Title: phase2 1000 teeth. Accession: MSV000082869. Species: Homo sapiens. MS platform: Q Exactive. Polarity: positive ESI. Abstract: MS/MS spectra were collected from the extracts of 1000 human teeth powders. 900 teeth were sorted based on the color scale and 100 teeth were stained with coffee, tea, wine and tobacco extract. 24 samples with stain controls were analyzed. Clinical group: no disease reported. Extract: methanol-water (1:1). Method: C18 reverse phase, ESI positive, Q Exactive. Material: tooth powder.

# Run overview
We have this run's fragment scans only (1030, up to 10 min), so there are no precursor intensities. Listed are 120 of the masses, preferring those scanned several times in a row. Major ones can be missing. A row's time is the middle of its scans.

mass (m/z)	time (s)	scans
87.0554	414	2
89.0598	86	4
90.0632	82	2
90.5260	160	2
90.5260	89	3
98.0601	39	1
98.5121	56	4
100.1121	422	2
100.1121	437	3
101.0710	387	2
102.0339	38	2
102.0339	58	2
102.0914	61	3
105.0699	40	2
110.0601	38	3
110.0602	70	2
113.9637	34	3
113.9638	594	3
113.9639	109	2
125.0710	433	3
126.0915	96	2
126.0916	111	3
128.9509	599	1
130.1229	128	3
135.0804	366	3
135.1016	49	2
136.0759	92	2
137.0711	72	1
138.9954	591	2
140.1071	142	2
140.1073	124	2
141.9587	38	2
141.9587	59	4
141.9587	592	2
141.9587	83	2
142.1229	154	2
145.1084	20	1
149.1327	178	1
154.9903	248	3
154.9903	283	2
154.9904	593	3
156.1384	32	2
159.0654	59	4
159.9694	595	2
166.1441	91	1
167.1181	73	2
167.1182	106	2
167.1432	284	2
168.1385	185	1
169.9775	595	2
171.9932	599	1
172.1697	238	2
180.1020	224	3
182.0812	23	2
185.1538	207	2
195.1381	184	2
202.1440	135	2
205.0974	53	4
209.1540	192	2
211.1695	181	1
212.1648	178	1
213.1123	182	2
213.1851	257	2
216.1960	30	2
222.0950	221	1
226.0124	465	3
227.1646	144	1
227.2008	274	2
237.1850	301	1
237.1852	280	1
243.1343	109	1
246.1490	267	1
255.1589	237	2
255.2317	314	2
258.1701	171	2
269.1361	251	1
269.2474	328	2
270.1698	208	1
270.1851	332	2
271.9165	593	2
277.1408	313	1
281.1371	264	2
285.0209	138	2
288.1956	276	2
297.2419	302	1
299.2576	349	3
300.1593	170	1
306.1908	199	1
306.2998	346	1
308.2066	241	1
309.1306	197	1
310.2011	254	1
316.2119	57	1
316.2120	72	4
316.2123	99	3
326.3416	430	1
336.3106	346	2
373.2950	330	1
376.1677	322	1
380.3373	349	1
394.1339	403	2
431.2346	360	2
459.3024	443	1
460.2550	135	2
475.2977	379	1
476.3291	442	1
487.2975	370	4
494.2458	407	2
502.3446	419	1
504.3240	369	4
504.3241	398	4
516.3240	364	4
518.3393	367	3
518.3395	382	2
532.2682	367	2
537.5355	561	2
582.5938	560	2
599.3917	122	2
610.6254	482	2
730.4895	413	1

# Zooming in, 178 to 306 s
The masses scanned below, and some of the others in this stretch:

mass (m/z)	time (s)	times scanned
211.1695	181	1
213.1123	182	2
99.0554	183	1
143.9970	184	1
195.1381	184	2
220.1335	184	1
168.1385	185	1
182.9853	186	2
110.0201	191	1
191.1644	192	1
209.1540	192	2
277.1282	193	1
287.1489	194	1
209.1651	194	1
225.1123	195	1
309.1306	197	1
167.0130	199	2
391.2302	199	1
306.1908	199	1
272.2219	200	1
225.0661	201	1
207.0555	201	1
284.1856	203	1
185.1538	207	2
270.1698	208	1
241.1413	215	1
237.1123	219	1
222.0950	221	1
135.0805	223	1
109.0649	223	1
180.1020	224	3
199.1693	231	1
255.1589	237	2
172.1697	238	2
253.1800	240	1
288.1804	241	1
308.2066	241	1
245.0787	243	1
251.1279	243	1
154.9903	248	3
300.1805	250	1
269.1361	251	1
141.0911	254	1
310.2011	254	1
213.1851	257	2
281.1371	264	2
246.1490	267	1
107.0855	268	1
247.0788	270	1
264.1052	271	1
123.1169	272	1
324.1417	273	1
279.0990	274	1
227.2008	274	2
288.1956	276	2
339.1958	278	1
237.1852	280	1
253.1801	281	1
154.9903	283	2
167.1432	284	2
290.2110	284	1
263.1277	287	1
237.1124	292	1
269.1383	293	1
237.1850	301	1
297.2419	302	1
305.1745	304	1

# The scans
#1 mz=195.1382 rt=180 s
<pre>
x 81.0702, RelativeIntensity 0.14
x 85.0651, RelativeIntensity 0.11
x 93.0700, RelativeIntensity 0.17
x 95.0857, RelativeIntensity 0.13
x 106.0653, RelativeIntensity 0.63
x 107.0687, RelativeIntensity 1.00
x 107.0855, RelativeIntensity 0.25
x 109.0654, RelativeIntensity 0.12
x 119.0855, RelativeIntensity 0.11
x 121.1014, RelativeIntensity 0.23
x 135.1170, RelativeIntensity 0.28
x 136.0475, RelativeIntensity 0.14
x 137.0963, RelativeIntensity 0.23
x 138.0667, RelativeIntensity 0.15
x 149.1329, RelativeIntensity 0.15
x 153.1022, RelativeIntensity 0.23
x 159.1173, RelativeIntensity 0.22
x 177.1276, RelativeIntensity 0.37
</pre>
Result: Ion C12H19O2+, likely [M+H]+ of C12H18O2; structure open. Confidence 0.89.
Annotated peaks: 81.0702: C6H9+ (C6H10O2 lost) | 85.0651: C5H9O+ (C7H10O lost) | 93.0700: C7H9+ (C5H10O2 lost) | 95.0857: C7H11+ (C5H8O2 lost) | 107.0855: C8H11+ (C4H8O2 lost) | 109.0654: C7H9O+ (C5H10O lost) | 119.0855: C9H11+ (C3H8O2 lost) | 121.1014: C9H13+ (C3H6O2 lost) | 135.1170: C10H15+ (C2H4O2 lost) | 137.0963: C9H13O+ (C3H6O lost) | 149.1329: C11H17+ (CH2O2 lost) | 159.1173: C12H15+ (2 H2O lost) | 177.1276: C12H17O+ (H2O lost)

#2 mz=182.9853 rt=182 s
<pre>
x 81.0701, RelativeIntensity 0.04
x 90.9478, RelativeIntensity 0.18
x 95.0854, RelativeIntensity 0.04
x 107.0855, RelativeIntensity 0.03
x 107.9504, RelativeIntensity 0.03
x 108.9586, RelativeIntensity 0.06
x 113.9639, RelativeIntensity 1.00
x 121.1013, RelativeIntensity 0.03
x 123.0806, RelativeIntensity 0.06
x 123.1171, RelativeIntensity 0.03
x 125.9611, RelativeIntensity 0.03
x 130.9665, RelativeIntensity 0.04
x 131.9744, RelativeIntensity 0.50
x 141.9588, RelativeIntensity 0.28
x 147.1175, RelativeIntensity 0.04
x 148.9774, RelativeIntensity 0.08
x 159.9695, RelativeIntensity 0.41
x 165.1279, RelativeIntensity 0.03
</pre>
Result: Reads as inorganic or metal-containing ion. Confidence 0.80.

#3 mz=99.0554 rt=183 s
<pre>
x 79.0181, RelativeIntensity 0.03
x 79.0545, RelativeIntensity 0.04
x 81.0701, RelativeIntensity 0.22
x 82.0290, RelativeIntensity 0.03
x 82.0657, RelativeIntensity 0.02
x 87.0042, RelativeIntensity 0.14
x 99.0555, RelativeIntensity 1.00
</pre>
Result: Ion C4H7N2O+, likely [M+H]+ of C4H6N2O; structure open.

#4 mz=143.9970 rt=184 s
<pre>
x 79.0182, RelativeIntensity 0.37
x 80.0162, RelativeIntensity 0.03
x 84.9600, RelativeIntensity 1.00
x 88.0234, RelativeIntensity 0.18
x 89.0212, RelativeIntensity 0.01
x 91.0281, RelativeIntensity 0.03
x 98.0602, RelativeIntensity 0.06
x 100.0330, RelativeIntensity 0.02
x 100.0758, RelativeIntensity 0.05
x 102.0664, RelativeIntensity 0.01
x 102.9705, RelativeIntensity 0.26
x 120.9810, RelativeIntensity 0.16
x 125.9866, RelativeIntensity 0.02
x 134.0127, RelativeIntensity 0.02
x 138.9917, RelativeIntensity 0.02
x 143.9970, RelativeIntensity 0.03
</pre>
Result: Likely calcium adduct ion: CaC3H6NO3+. Confidence 0.58.

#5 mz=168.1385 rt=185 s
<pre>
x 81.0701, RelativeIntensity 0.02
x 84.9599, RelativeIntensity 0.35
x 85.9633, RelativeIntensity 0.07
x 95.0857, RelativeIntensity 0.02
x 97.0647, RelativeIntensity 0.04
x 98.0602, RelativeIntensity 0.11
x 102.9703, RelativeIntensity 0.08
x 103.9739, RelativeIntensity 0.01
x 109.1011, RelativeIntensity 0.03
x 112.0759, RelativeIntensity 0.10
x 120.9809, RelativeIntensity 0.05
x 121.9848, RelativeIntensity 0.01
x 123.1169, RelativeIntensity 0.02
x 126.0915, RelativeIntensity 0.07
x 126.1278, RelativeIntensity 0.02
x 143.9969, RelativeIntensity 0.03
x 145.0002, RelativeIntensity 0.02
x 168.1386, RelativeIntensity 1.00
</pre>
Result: Ion formula C10H18NO+; adduct and structure open. A better scan would help confirm this.

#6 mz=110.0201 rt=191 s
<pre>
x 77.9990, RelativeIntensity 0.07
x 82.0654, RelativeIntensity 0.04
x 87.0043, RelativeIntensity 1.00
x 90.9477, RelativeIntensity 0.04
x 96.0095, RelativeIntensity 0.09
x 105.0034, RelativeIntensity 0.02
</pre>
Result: Reads as inorganic or metal-containing ion. Confidence 0.92.

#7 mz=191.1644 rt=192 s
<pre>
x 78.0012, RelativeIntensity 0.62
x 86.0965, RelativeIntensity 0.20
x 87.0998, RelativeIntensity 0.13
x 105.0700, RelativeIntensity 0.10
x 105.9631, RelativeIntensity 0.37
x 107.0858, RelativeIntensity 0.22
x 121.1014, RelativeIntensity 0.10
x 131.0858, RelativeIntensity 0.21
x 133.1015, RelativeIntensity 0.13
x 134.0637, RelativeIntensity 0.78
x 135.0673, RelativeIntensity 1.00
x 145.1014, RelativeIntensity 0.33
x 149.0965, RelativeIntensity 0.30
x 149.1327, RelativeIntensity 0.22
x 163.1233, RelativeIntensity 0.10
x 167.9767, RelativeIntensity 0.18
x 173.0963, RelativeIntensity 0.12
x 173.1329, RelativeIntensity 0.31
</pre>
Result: No annotation.

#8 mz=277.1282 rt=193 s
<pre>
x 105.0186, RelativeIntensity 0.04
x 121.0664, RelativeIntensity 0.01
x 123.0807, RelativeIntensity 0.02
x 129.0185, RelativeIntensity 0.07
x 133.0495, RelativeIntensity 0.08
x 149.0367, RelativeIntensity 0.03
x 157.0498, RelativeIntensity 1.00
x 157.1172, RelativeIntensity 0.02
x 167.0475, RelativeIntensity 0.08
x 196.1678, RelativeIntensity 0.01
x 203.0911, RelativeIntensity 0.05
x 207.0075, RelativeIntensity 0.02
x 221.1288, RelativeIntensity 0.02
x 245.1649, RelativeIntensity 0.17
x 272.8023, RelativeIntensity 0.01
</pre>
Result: Likely Triethyl citrate, CCOC(=O)CC(O)(CC(=O)OCC)C(=O)OCC (C12H20O7, [M+H]+). Confidence 0.89. Likely class: Carboxylic acids and derivatives.
Ranked candidates for C12H20O7 [M+H]+: 0.89 Triethyl citrate, CCOC(=O)CC(O)(CC(=O)OCC)C(=O)OCC | 0.11 other
Annotated peaks: 129.0185: C5H5O4+ (C7H16O3 lost) | 133.0495: C5H9O4+ (C7H12O3 lost) | 157.0498: C7H9O4+ (C5H12O3 lost) | 203.0911: C9H15O5+ (C3H6O2 lost)

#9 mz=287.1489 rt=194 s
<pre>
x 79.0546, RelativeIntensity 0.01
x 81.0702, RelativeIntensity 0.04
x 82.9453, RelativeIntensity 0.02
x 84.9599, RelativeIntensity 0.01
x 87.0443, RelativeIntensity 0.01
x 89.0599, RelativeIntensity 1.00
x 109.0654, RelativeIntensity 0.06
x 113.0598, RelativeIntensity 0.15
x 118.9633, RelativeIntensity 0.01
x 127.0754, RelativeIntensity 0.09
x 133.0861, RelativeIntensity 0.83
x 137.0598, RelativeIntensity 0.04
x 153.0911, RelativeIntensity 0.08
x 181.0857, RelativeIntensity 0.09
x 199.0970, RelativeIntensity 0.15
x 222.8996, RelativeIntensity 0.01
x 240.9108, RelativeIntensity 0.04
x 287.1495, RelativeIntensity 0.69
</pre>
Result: Ion formula probably C14H23O6+. This spectrum alone may not be enough to confirm it. Confidence 0.51.
Annotated peaks: 81.0702: C6H9+ | 89.0599: C4H9O2+ (C10H14O4 lost) | 109.0654: C7H9O+ (C7H14O5 lost) | 113.0598: C6H9O2+ (C8H14O4 lost) | 127.0754: C7H11O2+ (C7H12O4 lost) | 133.0861: C6H13O3+ (C8H10O3 lost) | 153.0911: C9H13O2+ (C5H10O4 lost) | 181.0857: C10H13O3+ (C4H10O3 lost) | 199.0970: C10H15O4+ (C4H8O2 lost) | 287.1495: C14H23O6+ (precursor)

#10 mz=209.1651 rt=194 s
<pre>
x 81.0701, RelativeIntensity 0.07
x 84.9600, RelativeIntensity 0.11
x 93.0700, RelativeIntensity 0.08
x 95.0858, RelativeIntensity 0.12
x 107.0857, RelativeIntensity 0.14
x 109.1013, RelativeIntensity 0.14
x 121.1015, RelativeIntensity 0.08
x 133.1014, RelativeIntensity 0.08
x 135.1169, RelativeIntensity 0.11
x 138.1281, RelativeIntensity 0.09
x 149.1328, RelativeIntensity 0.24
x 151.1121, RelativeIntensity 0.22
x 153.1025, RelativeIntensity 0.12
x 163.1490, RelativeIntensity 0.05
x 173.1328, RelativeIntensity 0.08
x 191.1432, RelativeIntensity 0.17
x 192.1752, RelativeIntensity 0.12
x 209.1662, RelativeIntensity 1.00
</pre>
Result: Ion C12H21N2O+, likely [M+H]+ of C12H20N2O; structure open. Confidence 0.77.
Annotated peaks: 81.0701: C6H9+ (C6H12N2O lost) | 93.0700: C7H9+ (C5H12N2O lost) | 95.0858: C7H11+ (C5H10N2O lost) | 107.0857: C8H11+ (C4H10N2O lost) | 109.1013: C8H13+ (C4H8N2O lost) | 121.1015: C9H13+ (C3H8N2O lost) | 133.1014: C10H13+ (C2H8N2O lost) | 135.1169: C10H15+ (C2H6N2O lost) | 138.1281: C9H16N+ (C3H5NO lost) | 149.1328: C11H17+ (CH4N2O lost) | 151.1121: C10H15O+ (C2H6N2 lost) | 153.1025: C8H13N2O+ (C4H8 lost) | 209.1662: C12H21N2O+ (precursor)

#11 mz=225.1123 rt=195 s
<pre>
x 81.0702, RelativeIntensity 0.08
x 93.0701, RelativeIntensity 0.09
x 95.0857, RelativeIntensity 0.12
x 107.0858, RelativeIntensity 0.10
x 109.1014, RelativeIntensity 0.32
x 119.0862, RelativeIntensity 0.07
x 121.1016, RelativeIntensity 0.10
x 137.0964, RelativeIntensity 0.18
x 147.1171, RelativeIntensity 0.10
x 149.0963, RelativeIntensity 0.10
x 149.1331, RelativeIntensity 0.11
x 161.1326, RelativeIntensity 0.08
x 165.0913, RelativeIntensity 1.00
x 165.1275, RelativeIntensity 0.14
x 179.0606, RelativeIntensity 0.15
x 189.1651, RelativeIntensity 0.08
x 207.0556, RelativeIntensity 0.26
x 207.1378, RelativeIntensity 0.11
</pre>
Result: Ion C12H17O4+, likely [M+H]+ of C12H16O4; structure open. Confidence 0.81.
Ranked candidates for C12H16O4 [M+H]+: 0.10 CC(=O)OC1CC2C(=O)C(=O)C1(C)C2(C)C | 0.90 other
Annotated peaks: 81.0702: C6H9+ (C6H8O4 lost) | 93.0701: C7H9+ (C5H8O4 lost) | 95.0857: C7H11+ (C5H6O4 lost) | 107.0858: C8H11+ (C4H6O4 lost) | 109.1014: C8H13+ (C4H4O4 lost) | 119.0862: C9H11+ (C3H6O4 lost) | 121.1016: C9H13+ (C3H4O4 lost) | 137.0964: C9H13O+ (C3H4O3 lost) | 147.1171: C11H15+ (CH2O4 lost) | 149.0963: C10H13O+ (C2H4O3 lost) | 165.0913: C10H13O2+ (C2H4O2 lost)

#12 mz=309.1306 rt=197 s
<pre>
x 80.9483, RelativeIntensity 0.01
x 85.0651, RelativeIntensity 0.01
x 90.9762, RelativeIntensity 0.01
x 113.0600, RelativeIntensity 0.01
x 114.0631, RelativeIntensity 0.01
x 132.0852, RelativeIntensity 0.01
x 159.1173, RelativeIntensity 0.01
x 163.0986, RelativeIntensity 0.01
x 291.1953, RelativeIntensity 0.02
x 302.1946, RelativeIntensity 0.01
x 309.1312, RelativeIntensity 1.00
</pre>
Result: Ion formula C14H22NaO6+; adduct and structure open. This ion alone may not settle the call.

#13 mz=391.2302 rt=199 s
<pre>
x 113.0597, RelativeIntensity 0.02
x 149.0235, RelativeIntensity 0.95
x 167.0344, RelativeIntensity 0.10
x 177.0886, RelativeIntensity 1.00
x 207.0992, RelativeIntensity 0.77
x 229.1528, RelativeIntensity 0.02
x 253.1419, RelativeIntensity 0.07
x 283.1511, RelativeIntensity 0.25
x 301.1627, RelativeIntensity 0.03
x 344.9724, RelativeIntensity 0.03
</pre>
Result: Likely Hexa(methoxymethyl)melamine, COCN(COC)c1nc(N(COC)COC)nc(N(COC)COC)n1 (C15H30N6O6, [M+H]+). Confidence 0.79.
Ranked candidates for C15H30N6O6 [M+H]+: 0.79 Hexa(methoxymethyl)melamine, COCN(COC)c1nc(N(COC)COC)nc(N(COC)COC)n1 | 0.21 other
Annotated peaks: 149.0235: C8H5O3+ | 167.0344: C8H7O4+ | 177.0886: C7H9N6+ | 207.0992: C8H11N6O+

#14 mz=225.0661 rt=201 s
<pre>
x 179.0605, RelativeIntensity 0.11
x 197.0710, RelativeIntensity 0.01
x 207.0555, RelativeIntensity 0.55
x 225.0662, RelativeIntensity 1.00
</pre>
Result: Likely phenazine-1-carboxylic acid, O=C(O)c1cccc2nc3ccccc3nc12 (C13H8N2O2, [M+H]+). Confidence 0.90. Likely class: Diazanaphthalenes.
Ranked candidates for C13H8N2O2 [M+H]+: 0.90 phenazine-1-carboxylic acid, O=C(O)c1cccc2nc3ccccc3nc12 | 0.10 other
Annotated peaks: 179.0605: C12H7N2+ (CH2O2 lost) | 207.0555: C13H7N2O+ (H2O lost) | 225.0662: C13H9N2O2+ (precursor)

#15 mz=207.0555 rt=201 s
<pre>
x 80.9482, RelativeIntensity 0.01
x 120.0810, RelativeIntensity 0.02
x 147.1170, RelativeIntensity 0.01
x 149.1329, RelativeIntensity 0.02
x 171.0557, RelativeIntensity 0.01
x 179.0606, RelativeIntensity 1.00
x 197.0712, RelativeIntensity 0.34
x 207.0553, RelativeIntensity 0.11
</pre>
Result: Elutes with scan 14, and the two masses fit one molecule, C13H8N2O2, as [M+H]+ there and [M+H-H2O]+ here. Likely phenazine-1-carboxylic acid, O=C(O)c1cccc2nc3ccccc3nc12 (C13H8N2O2, [M+H-H2O]+). Confidence 0.88.
Ranked candidates for C13H8N2O2 [M+H-H2O]+: 0.88 phenazine-1-carboxylic acid, O=C(O)c1cccc2nc3ccccc3nc12 | 0.12 other
Annotated peaks: 179.0606: C12H7N2+ (CO lost) | 207.0553: C13H7N2O+ (precursor)

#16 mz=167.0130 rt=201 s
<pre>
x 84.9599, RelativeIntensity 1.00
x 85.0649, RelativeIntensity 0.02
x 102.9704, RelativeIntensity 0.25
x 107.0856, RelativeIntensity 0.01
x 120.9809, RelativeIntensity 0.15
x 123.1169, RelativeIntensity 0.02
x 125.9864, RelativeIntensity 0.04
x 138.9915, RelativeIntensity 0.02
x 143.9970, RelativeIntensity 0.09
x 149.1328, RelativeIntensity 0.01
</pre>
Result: Reads as inorganic or metal-containing ion. Confidence 0.80.

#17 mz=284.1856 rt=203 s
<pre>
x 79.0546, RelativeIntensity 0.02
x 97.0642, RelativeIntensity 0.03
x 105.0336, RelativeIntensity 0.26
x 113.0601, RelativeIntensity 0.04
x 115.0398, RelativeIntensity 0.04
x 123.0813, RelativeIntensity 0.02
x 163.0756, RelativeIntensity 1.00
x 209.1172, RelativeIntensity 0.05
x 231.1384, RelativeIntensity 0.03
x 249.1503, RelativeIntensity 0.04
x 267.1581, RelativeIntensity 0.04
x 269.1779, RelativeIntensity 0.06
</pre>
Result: Ion formula probably C15H26NO4+. Some main peaks are unassigned, so the spectrum may be mixed.

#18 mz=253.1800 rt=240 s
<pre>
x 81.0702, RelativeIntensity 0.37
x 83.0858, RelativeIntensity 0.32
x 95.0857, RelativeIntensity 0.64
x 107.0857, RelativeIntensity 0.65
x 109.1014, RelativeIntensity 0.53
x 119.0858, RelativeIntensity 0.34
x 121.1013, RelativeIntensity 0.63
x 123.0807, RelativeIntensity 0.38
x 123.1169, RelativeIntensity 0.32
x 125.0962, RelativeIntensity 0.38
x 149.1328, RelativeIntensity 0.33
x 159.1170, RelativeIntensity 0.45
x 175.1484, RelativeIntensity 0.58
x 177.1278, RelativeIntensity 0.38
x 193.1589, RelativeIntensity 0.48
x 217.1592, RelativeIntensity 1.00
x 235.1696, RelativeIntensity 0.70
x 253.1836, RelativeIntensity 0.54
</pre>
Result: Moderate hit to 7-methylidene-10-oxo-4-propan-2-ylundec-5-enoic acid, C=C(C=CC(CCC(=O)O)C(C)C)CCC(C)=O; C15H24O3 as [M+H]+. The formula is firmer than the structure. Could also be Walleminone (C=C1CC(O)C(O)C(C)C(=O)CC2C1CC2(C)C).
Annotated peaks: 81.0702: C6H9+ (C9H16O3 lost) | 83.0858: C6H11+ (C9H14O3 lost) | 95.0857: C7H11+ (C8H14O3 lost) | 107.0857: C8H11+ (C7H14O3 lost) | 109.1014: C8H13+ (C7H12O3 lost) | 119.0858: C9H11+ (C6H14O3 lost) | 121.1013: C9H13+ (C6H12O3 lost) | 123.0807: C8H11O+ (C7H14O2 lost) | 149.1328: C11H17+ (C4H8O3 lost) | 159.1170: C12H15+ | 175.1484: C13H19+ (C2H6O3 lost) | 177.1278: C12H17O+ (C3H8O2 lost) | 193.1589: C13H21O+ (C2H4O2 lost) | 217.1592: C15H21O+ (2 H2O lost) | 235.1696: C15H23O2+ (H2O lost)

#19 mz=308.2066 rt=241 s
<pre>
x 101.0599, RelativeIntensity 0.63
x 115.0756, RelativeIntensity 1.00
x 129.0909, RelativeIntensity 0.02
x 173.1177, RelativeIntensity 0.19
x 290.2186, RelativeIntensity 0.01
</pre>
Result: Ion formula C14H30NO6+; adduct and structure open. Confidence 0.95.
Annotated peaks: 101.0599: C5H9O2+ | 115.0756: C6H11O2+ (C8H19NO4 lost) | 173.1177: C9H17O3+ (C5H13NO3 lost)

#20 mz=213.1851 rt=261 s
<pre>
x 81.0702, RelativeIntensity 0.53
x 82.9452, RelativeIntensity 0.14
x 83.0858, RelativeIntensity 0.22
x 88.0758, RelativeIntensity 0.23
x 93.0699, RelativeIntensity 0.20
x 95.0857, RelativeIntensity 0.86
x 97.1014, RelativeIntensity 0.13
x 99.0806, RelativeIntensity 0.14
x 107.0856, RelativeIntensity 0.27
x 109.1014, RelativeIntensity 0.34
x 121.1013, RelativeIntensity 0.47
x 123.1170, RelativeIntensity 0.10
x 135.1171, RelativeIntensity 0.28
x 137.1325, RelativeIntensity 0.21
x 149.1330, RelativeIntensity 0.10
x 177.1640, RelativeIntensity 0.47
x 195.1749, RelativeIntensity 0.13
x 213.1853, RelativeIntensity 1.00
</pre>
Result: Ion C13H25O2+, likely [M+H]+ of C13H24O2; structure open. Confidence 0.90.
Annotated peaks: 81.0702: C6H9+ (C7H16O2 lost) | 83.0858: C6H11+ (C7H14O2 lost) | 93.0699: C7H9+ | 95.0857: C7H11+ (C6H14O2 lost) | 97.1014: C7H13+ (C6H12O2 lost) | 99.0806: C6H11O+ (C7H14O lost) | 107.0856: C8H11+ | 109.1014: C8H13+ (C5H12O2 lost) | 123.1170: C9H15+ (C4H10O2 lost) | 135.1171: C10H15+ | 137.1325: C10H17+ (C3H8O2 lost) | 149.1330: C11H17+ | 177.1640: C13H21+ (2 H2O lost) | 195.1749: C13H23O+ (H2O lost) | 213.1853: C13H25O2+ (precursor)

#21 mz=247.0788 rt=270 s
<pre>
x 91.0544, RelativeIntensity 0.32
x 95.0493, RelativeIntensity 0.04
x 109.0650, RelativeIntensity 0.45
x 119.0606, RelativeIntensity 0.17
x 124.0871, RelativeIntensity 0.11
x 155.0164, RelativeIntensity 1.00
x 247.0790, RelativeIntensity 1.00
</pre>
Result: Likely 1-methyl-4-(4-methylphenyl)sulfonylbenzene, Cc1ccc(S(=O)(=O)c2ccc(C)cc2)cc1 (C14H14O2S, [M+H]+). Confidence 0.73. Likely class: Benzene and substituted derivatives.
Ranked candidates for C14H14O2S [M+H]+: 0.73 1-methyl-4-(4-methylphenyl)sulfonylbenzene, Cc1ccc(S(=O)(=O)c2ccc(C)cc2)cc1 | 0.27 other
Annotated peaks: 91.0544: C7H7+ from *c1ccc(C)cc1 | 95.0493: C6H7O+ (C8H8OS lost) | 109.0650: C7H9O+ (C7H6OS lost) | 155.0164: C7H7O2S+ from *S(=O)(=O)c1ccc(C)cc1 | 247.0790: C14H15O2S+ (precursor)

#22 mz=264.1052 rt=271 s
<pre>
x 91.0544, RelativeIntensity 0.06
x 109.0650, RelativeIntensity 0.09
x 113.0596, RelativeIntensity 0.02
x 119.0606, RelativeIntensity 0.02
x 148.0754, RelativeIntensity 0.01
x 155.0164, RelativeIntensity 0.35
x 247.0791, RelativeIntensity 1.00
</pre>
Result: Appears at about the same time as scan 21, and together they fit one molecule, C14H14O2S, as [M+H]+ there and [M+NH4]+ here. The ion is then C14H18NO2S+.
Annotated peaks: 91.0544: C7H7+ (C7H11NO2S lost) | 109.0650: C7H9O+ (C7H9NOS lost) | 155.0164: C7H7O2S+ (C7H11N lost) | 247.0791: C14H15O2S+ (NH3 lost)

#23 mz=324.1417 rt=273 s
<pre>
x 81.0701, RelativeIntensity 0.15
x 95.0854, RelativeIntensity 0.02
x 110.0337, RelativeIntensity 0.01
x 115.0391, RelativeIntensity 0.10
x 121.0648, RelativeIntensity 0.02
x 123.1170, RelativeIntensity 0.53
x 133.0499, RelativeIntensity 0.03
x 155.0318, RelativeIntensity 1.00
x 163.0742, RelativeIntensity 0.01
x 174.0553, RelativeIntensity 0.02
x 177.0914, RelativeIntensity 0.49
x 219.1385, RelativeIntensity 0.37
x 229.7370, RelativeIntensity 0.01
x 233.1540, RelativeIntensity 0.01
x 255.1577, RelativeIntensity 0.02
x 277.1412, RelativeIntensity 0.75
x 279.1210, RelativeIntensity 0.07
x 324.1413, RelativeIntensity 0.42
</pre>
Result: Ion C14H23NNaO6+, likely [M+Na]+ of C14H23NO6; structure open. Confidence 0.93. Likely class: Fatty Acyls.
Annotated peaks: 81.0701: C6H9+ | 115.0391: C5H7O3+ | 123.1170: C9H15+ | 155.0318: C5H8NaO4+ (C9H15NO2 lost) | 177.0914: C11H13O2+ | 279.1210: C13H20NaO5+ (CH3NO lost) | 324.1413: C14H23NNaO6+ (precursor)

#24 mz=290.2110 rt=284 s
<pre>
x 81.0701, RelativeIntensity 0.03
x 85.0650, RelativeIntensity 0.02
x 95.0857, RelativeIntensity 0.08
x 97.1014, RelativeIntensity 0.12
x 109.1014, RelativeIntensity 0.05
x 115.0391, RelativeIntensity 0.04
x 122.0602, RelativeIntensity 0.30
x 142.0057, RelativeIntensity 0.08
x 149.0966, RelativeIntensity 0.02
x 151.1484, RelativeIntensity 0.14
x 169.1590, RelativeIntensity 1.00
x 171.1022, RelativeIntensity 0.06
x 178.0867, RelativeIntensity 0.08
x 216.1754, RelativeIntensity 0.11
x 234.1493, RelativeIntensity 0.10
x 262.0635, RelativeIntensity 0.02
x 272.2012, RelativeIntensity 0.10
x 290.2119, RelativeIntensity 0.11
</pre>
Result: Ion C18H28NO2+, likely [M+H]+ of C18H27NO2; structure open. Confidence 0.87.
Annotated peaks: 95.0857: C7H11+ (C11H17NO2 lost) | 97.1014: C7H13+ (C11H15NO2 lost) | 109.1014: C8H13+ (C10H15NO2 lost) | 122.0602: C7H8NO+ (C11H20O lost) | 151.1484: C11H19+ (C7H9NO2 lost) | 169.1590: C11H21O+ (C7H7NO lost) | 178.0867: C10H12NO2+ (C8H16 lost) | 216.1754: C15H22N+ (C3H6O2 lost) | 234.1493: C14H20NO2+ (C4H8 lost) | 272.2012: C18H26NO+ (H2O lost) | 290.2119: C18H28NO2+ (precursor)

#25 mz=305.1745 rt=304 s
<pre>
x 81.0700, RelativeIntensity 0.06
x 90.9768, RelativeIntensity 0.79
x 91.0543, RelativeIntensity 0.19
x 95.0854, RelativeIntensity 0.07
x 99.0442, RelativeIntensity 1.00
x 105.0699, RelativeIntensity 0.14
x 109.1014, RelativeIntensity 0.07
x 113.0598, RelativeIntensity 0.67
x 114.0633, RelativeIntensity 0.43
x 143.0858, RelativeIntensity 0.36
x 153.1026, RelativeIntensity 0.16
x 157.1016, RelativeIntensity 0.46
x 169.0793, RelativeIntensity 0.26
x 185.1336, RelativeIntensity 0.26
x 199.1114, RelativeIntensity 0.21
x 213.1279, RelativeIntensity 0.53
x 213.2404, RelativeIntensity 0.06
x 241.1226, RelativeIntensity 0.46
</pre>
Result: Ion formula C18H25O4+; adduct and structure open. Confidence 0.92.
Annotated peaks: 81.0700: C6H9+ | 91.0543: C7H7+ | 95.0854: C7H11+ | 99.0442: C5H7O2+ | 105.0699: C8H9+ | 109.1014: C8H13+ (C10H12O4 lost) | 113.0598: C6H9O2+ (C12H16O2 lost) | 143.0858: C11H11+ (C7H14O4 lost) | 157.1016: C12H13+ (C6H12O4 lost) | 185.1336: C14H17+ (C4H8O4 lost) | 199.1114: C14H15O+ (C4H10O3 lost) | 213.1279: C15H17O+ (C3H8O3 lost) | 241.1226: C16H17O2+

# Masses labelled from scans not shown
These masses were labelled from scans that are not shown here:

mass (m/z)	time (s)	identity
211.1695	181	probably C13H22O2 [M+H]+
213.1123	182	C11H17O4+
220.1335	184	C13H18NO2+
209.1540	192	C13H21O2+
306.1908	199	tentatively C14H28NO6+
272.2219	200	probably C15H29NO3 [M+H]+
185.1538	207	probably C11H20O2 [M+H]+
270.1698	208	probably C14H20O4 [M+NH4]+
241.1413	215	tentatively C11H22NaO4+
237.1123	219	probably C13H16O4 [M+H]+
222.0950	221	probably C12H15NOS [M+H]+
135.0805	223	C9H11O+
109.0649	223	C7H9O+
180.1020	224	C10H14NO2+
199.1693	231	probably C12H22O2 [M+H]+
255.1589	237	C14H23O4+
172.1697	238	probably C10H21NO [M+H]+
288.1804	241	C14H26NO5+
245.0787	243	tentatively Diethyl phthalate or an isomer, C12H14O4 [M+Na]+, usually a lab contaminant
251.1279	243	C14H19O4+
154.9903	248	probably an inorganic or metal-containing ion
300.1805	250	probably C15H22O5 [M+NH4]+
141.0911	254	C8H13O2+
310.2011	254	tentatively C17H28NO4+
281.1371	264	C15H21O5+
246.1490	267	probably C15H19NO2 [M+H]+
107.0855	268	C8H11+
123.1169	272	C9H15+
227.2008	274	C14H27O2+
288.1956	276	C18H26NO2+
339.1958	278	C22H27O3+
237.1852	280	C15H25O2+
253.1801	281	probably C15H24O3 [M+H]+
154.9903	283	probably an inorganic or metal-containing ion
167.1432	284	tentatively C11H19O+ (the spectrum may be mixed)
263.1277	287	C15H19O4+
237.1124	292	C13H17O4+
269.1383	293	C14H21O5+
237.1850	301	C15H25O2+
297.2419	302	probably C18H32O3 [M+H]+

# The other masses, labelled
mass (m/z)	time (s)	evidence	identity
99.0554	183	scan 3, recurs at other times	probably C4H6N2O [M+H]+ (perhaps background, or a peak's tail)
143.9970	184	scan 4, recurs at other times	probably a calcium adduct ion (perhaps background, or a peak's tail)
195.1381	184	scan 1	probably C12H18O2 [M+H]+
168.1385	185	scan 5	probably C10H18NO+
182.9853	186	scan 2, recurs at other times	probably an inorganic or metal-containing ion (perhaps background, or a peak's tail)
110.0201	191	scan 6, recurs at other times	probably an inorganic or metal-containing ion (perhaps background, or a peak's tail)
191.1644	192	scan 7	no label
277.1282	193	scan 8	likely Triethyl citrate, C12H20O7 [M+H]+, usually a lab contaminant
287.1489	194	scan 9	tentatively C14H23O6+
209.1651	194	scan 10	probably C12H20N2O [M+H]+
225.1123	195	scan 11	probably C12H16O4 [M+H]+
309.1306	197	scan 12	probably C14H22NaO6+
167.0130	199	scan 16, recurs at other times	probably an inorganic or metal-containing ion (perhaps background, or a peak's tail)
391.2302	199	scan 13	likely Hexa(methoxymethyl)melamine, C15H30N6O6 [M+H]+, usually a lab contaminant
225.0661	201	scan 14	likely phenazine-1-carboxylic acid, C13H8N2O2 [M+H]+
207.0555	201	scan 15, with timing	probably [M+H-H2O]+ of the molecule that gives 225.0661 (likely phenazine-1-carboxylic acid)
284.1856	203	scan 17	tentatively C15H26NO4+ (the spectrum may be mixed)
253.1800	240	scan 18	tentatively 7-methylidene-10-oxo-4-propan-2-ylundec-5-enoic acid or an isomer, C15H24O3 [M+H]+
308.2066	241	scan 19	C14H30NO6+
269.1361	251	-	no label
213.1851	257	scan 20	probably C13H24O2 [M+H]+
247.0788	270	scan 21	likely 1-methyl-4-(4-methylphenyl)sulfonylbenzene, C14H14O2S [M+H]+, usually a lab contaminant
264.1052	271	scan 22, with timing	probably [M+NH4]+ of the molecule that gives 247.0788 (likely 1-methyl-4-(4-methylphenyl)sulfonylbenzene), usually a lab contaminant
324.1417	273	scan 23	probably C14H23NO6 [M+Na]+
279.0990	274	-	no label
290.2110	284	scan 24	probably C18H27NO2 [M+H]+
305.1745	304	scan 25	C18H25O4+

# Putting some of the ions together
- At 201 s, 2 masses probably come from one molecule, likely phenazine-1-carboxylic acid (C13H8N2O2): 225.0661 [M+H]+ and 207.0555 [M+H-H2O]+.
- At 270 s, 2 masses probably come from one molecule, likely 1-methyl-4-(4-methylphenyl)sulfonylbenzene (C14H14O2S), usually a lab contaminant: 247.0788 [M+H]+ and 264.1052 [M+NH4]+.